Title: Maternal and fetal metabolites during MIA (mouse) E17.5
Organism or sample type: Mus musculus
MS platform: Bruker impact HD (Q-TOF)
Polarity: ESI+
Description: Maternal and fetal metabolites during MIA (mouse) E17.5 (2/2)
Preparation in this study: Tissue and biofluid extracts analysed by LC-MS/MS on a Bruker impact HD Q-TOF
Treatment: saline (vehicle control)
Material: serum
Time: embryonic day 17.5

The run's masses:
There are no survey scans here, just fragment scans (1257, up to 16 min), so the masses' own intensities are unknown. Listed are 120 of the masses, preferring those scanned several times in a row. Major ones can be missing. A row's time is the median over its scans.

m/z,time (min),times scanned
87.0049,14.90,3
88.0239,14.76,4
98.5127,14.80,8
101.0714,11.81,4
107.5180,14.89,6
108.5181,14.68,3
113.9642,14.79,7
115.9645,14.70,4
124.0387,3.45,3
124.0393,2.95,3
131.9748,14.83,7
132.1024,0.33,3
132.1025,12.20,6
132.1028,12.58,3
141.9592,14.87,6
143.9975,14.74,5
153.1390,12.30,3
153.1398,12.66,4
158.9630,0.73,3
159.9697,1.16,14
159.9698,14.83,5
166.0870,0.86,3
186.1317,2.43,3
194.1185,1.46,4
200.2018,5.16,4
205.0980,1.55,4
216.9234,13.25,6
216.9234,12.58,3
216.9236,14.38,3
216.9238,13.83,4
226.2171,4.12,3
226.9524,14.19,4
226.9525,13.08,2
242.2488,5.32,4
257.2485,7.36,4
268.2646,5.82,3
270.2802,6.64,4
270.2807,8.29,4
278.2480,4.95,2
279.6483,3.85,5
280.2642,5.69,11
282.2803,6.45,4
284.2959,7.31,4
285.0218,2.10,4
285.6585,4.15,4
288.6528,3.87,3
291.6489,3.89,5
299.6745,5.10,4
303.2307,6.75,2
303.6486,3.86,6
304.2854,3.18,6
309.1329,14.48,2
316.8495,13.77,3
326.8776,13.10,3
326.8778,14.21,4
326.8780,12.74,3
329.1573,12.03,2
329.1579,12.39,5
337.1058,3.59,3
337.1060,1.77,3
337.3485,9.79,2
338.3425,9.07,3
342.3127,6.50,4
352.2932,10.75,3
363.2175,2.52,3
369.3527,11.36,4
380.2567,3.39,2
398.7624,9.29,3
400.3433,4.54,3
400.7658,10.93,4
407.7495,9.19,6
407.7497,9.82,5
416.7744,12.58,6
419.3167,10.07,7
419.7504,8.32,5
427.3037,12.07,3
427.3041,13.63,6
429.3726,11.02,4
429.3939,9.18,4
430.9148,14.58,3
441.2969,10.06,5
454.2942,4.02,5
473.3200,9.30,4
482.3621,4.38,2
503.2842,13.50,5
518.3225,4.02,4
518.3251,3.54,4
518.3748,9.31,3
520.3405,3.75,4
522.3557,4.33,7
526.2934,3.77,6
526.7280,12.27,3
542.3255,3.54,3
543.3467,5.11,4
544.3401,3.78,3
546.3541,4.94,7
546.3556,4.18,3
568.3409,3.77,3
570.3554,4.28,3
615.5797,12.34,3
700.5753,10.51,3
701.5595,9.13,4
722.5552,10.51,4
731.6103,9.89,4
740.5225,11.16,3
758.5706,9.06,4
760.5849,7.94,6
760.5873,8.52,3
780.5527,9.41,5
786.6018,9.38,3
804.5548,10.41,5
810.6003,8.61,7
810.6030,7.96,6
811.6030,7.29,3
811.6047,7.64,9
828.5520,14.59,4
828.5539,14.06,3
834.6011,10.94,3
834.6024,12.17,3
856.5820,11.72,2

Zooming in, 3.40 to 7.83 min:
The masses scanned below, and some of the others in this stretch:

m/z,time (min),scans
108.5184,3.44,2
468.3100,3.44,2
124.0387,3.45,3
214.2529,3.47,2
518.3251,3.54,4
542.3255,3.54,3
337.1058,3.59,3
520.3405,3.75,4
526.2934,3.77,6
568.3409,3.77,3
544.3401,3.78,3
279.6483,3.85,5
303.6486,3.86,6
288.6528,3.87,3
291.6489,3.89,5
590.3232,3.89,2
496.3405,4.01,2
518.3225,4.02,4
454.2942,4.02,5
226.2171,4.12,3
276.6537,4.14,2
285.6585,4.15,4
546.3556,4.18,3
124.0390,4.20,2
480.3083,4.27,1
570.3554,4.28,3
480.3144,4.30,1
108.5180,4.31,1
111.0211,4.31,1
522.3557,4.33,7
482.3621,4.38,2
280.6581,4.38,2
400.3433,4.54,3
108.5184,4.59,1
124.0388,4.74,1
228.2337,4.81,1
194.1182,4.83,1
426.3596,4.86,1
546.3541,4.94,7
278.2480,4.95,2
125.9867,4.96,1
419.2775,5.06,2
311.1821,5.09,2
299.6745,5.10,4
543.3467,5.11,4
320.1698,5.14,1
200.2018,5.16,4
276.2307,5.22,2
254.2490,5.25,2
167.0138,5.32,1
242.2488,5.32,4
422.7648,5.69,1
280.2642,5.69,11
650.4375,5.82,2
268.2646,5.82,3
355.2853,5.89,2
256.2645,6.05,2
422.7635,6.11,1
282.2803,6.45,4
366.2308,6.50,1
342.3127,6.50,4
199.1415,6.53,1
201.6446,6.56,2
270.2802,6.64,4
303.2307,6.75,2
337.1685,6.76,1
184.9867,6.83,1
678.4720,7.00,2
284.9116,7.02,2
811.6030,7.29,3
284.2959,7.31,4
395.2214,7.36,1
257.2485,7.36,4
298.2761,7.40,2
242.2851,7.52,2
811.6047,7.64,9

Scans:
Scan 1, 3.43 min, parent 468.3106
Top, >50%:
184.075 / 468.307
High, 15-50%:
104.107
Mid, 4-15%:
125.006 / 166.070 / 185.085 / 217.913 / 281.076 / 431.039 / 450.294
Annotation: Fragments are those of a lysophosphatidylcholine. Mass fits LPC 14:0, C22H46NO7P, as [M+H]+.
Annotated peaks: 104.107: C5H14NO+; 468.307: C22H47NO7P+ (precursor)

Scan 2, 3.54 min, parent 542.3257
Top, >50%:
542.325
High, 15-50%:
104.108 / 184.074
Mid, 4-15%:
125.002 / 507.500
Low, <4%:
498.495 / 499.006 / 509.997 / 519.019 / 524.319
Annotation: Lipid: LPC 20:5 (C28H48NO7P, [M+H]+). The chain is known only by its carbons and double bonds.
Annotated peaks: 104.108: C5H14NO+; 542.325: C28H49NO7P+ (precursor)

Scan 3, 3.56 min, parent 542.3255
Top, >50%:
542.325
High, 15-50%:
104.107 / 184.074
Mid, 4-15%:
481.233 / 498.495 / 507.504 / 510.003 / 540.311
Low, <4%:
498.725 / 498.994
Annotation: [M+H]+ of LPC 20:5, C28H48NO7P (rule-based lipid annotation).
Annotated peaks: 104.107: C5H14NO+; 542.325: C28H49NO7P+ (precursor)

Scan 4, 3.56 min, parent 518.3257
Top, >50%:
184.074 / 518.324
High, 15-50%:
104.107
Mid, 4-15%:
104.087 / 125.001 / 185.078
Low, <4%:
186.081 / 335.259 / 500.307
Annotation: LPC 18:3, C26H48NO7P, [M+H]+; lysophosphatidylcholine by its class-specific fragments.
Annotated peaks: 104.107: C5H14NO+; 125.001: C2H6O4P+; 335.259: C21H35O3+; 518.324: C26H49NO7P+ (precursor)

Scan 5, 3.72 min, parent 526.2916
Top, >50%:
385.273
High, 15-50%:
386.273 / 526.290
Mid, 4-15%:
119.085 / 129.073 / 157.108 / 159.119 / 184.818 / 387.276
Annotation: Lipid: LPE 22:6 (C27H44NO7P, [M+H]+).
Annotated peaks: 119.085: C9H11+; 385.273: C25H37O3+; 526.290: C27H45NO7P+ (precursor)

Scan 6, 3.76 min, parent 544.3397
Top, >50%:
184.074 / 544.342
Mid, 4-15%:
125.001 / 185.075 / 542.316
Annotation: Ion C28H51NO7P+, likely [M+H]+ of C28H50NO7P; structure open. Class: Glycerophospholipids.
Annotated peaks: 184.074: C5H15NO4P+; 544.342: C28H51NO7P+ (precursor)

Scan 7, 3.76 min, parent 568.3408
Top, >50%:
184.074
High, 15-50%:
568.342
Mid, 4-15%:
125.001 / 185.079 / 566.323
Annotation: Composition C30H51NO7P+; not identified further. Class: Glycerophospholipids.
Annotated peaks: 184.074: C5H15NO4P+; 568.342: C30H51NO7P+ (precursor)

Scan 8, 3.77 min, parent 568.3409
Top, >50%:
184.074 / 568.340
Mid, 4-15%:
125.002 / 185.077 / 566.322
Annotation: Composition C30H51NO7P+; not identified further. Class: Glycerophospholipids.
Annotated peaks: 184.074: C5H15NO4P+; 568.340: C30H51NO7P+ (precursor)

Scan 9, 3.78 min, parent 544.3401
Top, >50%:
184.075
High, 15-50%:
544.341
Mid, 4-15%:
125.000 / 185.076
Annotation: Ion C28H51NO7P+, likely [M+H]+ of C28H50NO7P; structure open. Class: Glycerophospholipids.
Annotated peaks: 125.000: C2H6O4P+; 544.341: C28H51NO7P+ (precursor)

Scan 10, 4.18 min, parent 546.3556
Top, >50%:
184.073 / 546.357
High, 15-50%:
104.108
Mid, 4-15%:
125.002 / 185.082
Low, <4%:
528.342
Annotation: [M+H]+ of LPC 20:3, C28H52NO7P (rule-based lipid annotation).
Annotated peaks: 104.108: C5H14NO+; 184.073: C5H15NO4P+; 185.082: C9H13O4+; 528.342: C28H51NO6P+; 546.357: C28H53NO7P+ (precursor)

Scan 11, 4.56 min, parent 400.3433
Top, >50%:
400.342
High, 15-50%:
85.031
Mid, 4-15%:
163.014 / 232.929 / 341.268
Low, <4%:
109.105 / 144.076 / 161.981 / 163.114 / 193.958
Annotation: Composition C23H46NO4+; not identified further.

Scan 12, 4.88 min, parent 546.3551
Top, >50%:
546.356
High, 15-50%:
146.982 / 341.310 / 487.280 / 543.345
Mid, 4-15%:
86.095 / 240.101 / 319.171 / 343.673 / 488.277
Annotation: A weak lead: LPC 18:0, C26H54NO7P, [M+Na]+.
Annotated peaks: 86.095: C5H12N+; 146.982: C2H5NaO4P+; 487.280: C23H45NaO7P+; 488.277: C22H44NNaO7P+; 546.356: C26H54NNaO7P+ (precursor)

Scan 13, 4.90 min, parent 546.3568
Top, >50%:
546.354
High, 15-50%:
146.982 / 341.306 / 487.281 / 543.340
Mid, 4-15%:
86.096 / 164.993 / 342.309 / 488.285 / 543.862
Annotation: Best ion formula, uncertain: C26H54NNaO7P+. A better scan would help confirm this.
Annotated peaks: 86.096: C5H12N+; 146.982: C2H5NaO4P+; 164.993: C2H7NaO5P+; 341.306: C21H41O3+; 487.281: C23H45NaO7P+; 546.354: C26H54NNaO7P+ (precursor)

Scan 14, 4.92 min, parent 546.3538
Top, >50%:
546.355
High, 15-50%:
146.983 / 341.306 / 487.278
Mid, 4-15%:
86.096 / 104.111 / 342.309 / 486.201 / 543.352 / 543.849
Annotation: Probably LPC 18:0, C26H54NO7P, as [M+Na]+.
Annotated peaks: 86.096: C5H12N+; 146.983: C2H5NaO4P+; 341.306: C21H41O3+; 487.278: C23H45NaO7P+

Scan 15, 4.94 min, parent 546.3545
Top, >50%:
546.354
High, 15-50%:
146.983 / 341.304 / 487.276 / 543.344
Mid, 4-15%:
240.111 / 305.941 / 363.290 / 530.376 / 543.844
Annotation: Ion C26H54NNaO7P+, likely [M+Na]+ of C26H54NO7P; structure open.

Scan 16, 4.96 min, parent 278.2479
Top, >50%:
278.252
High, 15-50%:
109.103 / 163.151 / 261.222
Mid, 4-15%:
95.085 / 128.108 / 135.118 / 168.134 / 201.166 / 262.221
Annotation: Mass differences fit NH3 to 261.222.

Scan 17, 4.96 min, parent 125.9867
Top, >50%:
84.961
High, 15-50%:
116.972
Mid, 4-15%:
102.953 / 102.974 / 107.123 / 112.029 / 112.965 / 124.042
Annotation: Reads as inorganic or metal-containing ion.

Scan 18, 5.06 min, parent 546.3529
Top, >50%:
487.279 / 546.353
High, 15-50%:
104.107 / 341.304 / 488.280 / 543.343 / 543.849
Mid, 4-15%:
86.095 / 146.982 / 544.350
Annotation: Probably LPC 18:0, C26H54NO7P, as [M+Na]+.
Annotated peaks: 104.107: C5H14NO+; 146.982: C2H5NaO4P+; 341.304: C21H41O3+; 487.279: C23H45NaO7P+; 546.353: C26H54NNaO7P+ (precursor)

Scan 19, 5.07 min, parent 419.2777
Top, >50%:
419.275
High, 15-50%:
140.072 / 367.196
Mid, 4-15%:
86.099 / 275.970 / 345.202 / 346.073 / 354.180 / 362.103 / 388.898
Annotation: Unassigned.

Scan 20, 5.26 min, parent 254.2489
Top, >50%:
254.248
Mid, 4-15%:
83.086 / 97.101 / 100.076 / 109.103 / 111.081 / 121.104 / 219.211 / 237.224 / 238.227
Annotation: Ion C16H32NO+, likely [M+H]+ of C16H31NO; structure open. A better scan would help confirm this.
Annotated peaks: 83.086: C6H11+; 97.101: C7H13+; 100.076: C5H10NO+; 111.081: C7H11O+; 219.211: C16H27+; 254.248: C16H32NO+ (precursor)

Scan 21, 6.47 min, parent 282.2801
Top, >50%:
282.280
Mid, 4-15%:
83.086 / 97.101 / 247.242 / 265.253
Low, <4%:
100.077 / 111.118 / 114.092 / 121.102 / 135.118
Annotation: Composition C18H36NO+; not identified further. Class: Fatty Acyls.
Annotated peaks: 83.086: C6H11+; 97.101: C7H13+; 100.077: C5H10NO+; 111.118: C8H15+; 114.092: C6H12NO+; 121.102: C9H13+; 135.118: C10H15+; 247.242: C18H31+; 265.253: C18H33O+; 282.280: C18H36NO+ (precursor)

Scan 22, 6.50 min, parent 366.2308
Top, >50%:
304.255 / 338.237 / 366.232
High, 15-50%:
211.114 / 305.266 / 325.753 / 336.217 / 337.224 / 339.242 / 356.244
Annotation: Mass differences fit CO to 338.237.

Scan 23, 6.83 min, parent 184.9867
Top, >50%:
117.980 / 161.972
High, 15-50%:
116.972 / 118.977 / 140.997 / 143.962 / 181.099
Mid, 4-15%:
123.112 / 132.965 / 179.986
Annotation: Reads as inorganic or metal-containing ion.

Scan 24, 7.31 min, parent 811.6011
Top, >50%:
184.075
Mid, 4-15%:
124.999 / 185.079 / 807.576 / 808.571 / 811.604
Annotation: A weak lead: PC 38:4, C46H84NO8P, [M+H]+. What was isolated is the M+1 isotope of that ion.

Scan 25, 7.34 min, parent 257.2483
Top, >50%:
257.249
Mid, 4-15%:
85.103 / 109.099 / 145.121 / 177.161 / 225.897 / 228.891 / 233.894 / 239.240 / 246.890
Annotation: Best ion formula, uncertain: C16H33O2+.

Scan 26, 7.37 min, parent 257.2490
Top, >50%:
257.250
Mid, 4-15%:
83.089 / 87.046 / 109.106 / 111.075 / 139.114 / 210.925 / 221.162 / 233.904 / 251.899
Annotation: Composition C16H33O2+; not identified further. A better scan would help confirm this.

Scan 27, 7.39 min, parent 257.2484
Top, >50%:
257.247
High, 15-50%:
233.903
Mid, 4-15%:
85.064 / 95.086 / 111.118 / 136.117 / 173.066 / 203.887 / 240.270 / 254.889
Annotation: Best ion formula, uncertain: C16H33O2+. A better scan would help confirm this.

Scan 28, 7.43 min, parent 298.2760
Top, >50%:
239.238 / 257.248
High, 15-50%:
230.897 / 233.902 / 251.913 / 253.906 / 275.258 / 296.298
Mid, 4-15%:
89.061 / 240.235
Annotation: Best ion formula, uncertain: C18H36NO2+.
Annotated peaks: 239.238: C16H31O+; 257.248: C16H33O2+

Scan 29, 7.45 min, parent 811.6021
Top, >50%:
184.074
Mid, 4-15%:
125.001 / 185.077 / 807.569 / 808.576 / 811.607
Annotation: Probably PC 38:4, C46H84NO8P, as [M+H]+. What was isolated is the M+1 isotope of that ion.

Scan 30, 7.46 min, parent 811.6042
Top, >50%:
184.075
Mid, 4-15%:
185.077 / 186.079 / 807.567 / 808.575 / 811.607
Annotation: Probably PC 38:4, C46H84NO8P, as [M+H]+. What was isolated is the M+1 isotope of that ion.

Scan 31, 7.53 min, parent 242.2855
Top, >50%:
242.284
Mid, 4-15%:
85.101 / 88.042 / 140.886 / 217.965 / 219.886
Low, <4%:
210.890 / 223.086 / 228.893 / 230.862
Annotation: Best ion formula, uncertain: C16H36N+.

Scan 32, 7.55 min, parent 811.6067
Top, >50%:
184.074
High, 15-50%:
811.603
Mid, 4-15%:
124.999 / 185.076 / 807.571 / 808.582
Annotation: Probably PC 38:4, C46H84NO8P, as [M+H]+. What was isolated is the M+1 isotope of that ion.

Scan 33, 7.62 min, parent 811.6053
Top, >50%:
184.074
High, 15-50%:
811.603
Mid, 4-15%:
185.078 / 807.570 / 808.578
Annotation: Probably PC 38:4, C46H84NO8P, as [M+H]+. What was isolated is the M+1 isotope of that ion.

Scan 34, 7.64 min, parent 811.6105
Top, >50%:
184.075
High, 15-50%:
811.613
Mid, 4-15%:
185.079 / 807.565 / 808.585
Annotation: Probably PC 38:4, C46H84NO8P, as [M+H]+. What was isolated is the M+1 isotope of that ion.

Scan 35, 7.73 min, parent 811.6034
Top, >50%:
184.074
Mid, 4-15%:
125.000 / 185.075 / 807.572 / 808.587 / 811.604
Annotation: Probably PC 38:4, C46H84NO8P, as [M+H]+. What was isolated is the M+1 isotope of that ion.

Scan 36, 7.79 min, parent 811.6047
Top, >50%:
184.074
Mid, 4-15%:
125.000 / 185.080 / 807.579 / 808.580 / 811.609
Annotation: Probably PC 38:4, C46H84NO8P, as [M+H]+. What was isolated is the M+1 isotope of that ion.

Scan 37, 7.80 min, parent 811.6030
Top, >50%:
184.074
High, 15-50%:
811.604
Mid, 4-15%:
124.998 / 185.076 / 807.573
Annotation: Probably PC 38:4, C46H84NO8P, as [M+H]+. What was isolated is the M+1 isotope of that ion.

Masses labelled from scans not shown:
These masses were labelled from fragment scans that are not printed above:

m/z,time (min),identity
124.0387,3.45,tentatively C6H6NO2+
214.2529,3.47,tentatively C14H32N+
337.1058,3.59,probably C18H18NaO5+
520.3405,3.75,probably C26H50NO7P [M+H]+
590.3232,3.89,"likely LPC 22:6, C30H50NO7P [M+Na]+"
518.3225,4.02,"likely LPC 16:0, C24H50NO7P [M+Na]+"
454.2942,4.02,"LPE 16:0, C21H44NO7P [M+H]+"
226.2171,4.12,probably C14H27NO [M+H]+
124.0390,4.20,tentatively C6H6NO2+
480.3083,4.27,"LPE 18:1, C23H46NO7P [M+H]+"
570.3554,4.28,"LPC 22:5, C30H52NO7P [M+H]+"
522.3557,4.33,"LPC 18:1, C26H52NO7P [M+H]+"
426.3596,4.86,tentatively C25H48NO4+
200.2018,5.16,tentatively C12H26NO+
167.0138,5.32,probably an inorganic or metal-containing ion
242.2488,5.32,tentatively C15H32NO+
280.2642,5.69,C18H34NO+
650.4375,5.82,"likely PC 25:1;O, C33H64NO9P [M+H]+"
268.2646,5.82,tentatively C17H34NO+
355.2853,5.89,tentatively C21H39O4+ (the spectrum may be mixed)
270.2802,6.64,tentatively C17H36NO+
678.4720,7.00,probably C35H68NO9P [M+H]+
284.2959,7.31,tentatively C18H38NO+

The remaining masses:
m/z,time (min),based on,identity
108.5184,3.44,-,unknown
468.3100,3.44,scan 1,"LPC 14:0, C22H46NO7P [M+H]+"
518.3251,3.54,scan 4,"LPC 18:3, C26H48NO7P [M+H]+"
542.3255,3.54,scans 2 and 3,"LPC 20:5, C28H48NO7P [M+H]+"
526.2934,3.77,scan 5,"LPE 22:6, C27H44NO7P [M+H]+"
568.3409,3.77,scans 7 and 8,C30H51NO7P+
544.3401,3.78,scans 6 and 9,probably C28H50NO7P [M+H]+
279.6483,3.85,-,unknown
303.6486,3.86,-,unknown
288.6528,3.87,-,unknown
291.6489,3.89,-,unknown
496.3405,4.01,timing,probably [M+H]+ of the molecule that gives 518.3225 (likely LPC 16:0)
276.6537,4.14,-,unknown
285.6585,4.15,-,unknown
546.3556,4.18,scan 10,"LPC 20:3, C28H52NO7P [M+H]+"
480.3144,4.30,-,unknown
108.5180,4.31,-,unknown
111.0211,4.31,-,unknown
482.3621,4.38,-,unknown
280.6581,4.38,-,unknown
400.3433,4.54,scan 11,probably C23H46NO4+
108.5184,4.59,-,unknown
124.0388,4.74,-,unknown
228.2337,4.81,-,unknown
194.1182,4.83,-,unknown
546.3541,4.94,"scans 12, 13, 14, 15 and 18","likely LPC 18:0, C26H54NO7P [M+Na]+"
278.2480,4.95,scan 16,unknown
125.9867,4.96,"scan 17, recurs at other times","probably an inorganic or metal-containing ion (perhaps background, or a peak's tail)"
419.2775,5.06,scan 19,unknown
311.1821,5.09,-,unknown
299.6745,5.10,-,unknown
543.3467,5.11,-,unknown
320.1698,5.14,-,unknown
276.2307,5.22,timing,probably [M+Na]+ of the molecule that gives 254.2490 (C16H31NO)
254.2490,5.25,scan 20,probably C16H31NO [M+H]+
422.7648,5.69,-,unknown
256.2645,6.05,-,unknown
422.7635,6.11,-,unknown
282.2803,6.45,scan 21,C18H36NO+
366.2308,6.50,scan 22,unknown
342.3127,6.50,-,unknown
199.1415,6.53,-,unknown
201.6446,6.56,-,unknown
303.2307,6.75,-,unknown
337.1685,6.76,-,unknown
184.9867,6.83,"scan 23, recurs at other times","probably an inorganic or metal-containing ion (perhaps background, or a peak's tail)"
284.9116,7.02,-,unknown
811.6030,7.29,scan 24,perhaps an isotope peak of C46H85NO8P+
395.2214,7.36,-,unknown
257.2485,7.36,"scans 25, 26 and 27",tentatively C16H33O2+
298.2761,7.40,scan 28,tentatively C18H36NO2+
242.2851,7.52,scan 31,tentatively C16H36N+
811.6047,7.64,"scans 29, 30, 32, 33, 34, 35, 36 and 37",perhaps an isotope peak of C46H85NO8P+

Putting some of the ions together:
- At 4.02 min, 2 masses probably come from one molecule, likely LPC 16:0 (C24H50NO7P): 518.3225 [M+Na]+ and 496.3405 [M+H]+.
- At 5.25 min, 2 masses probably come from one molecule, C16H31NO: 254.2490 [M+H]+ and 276.2307 [M+Na]+.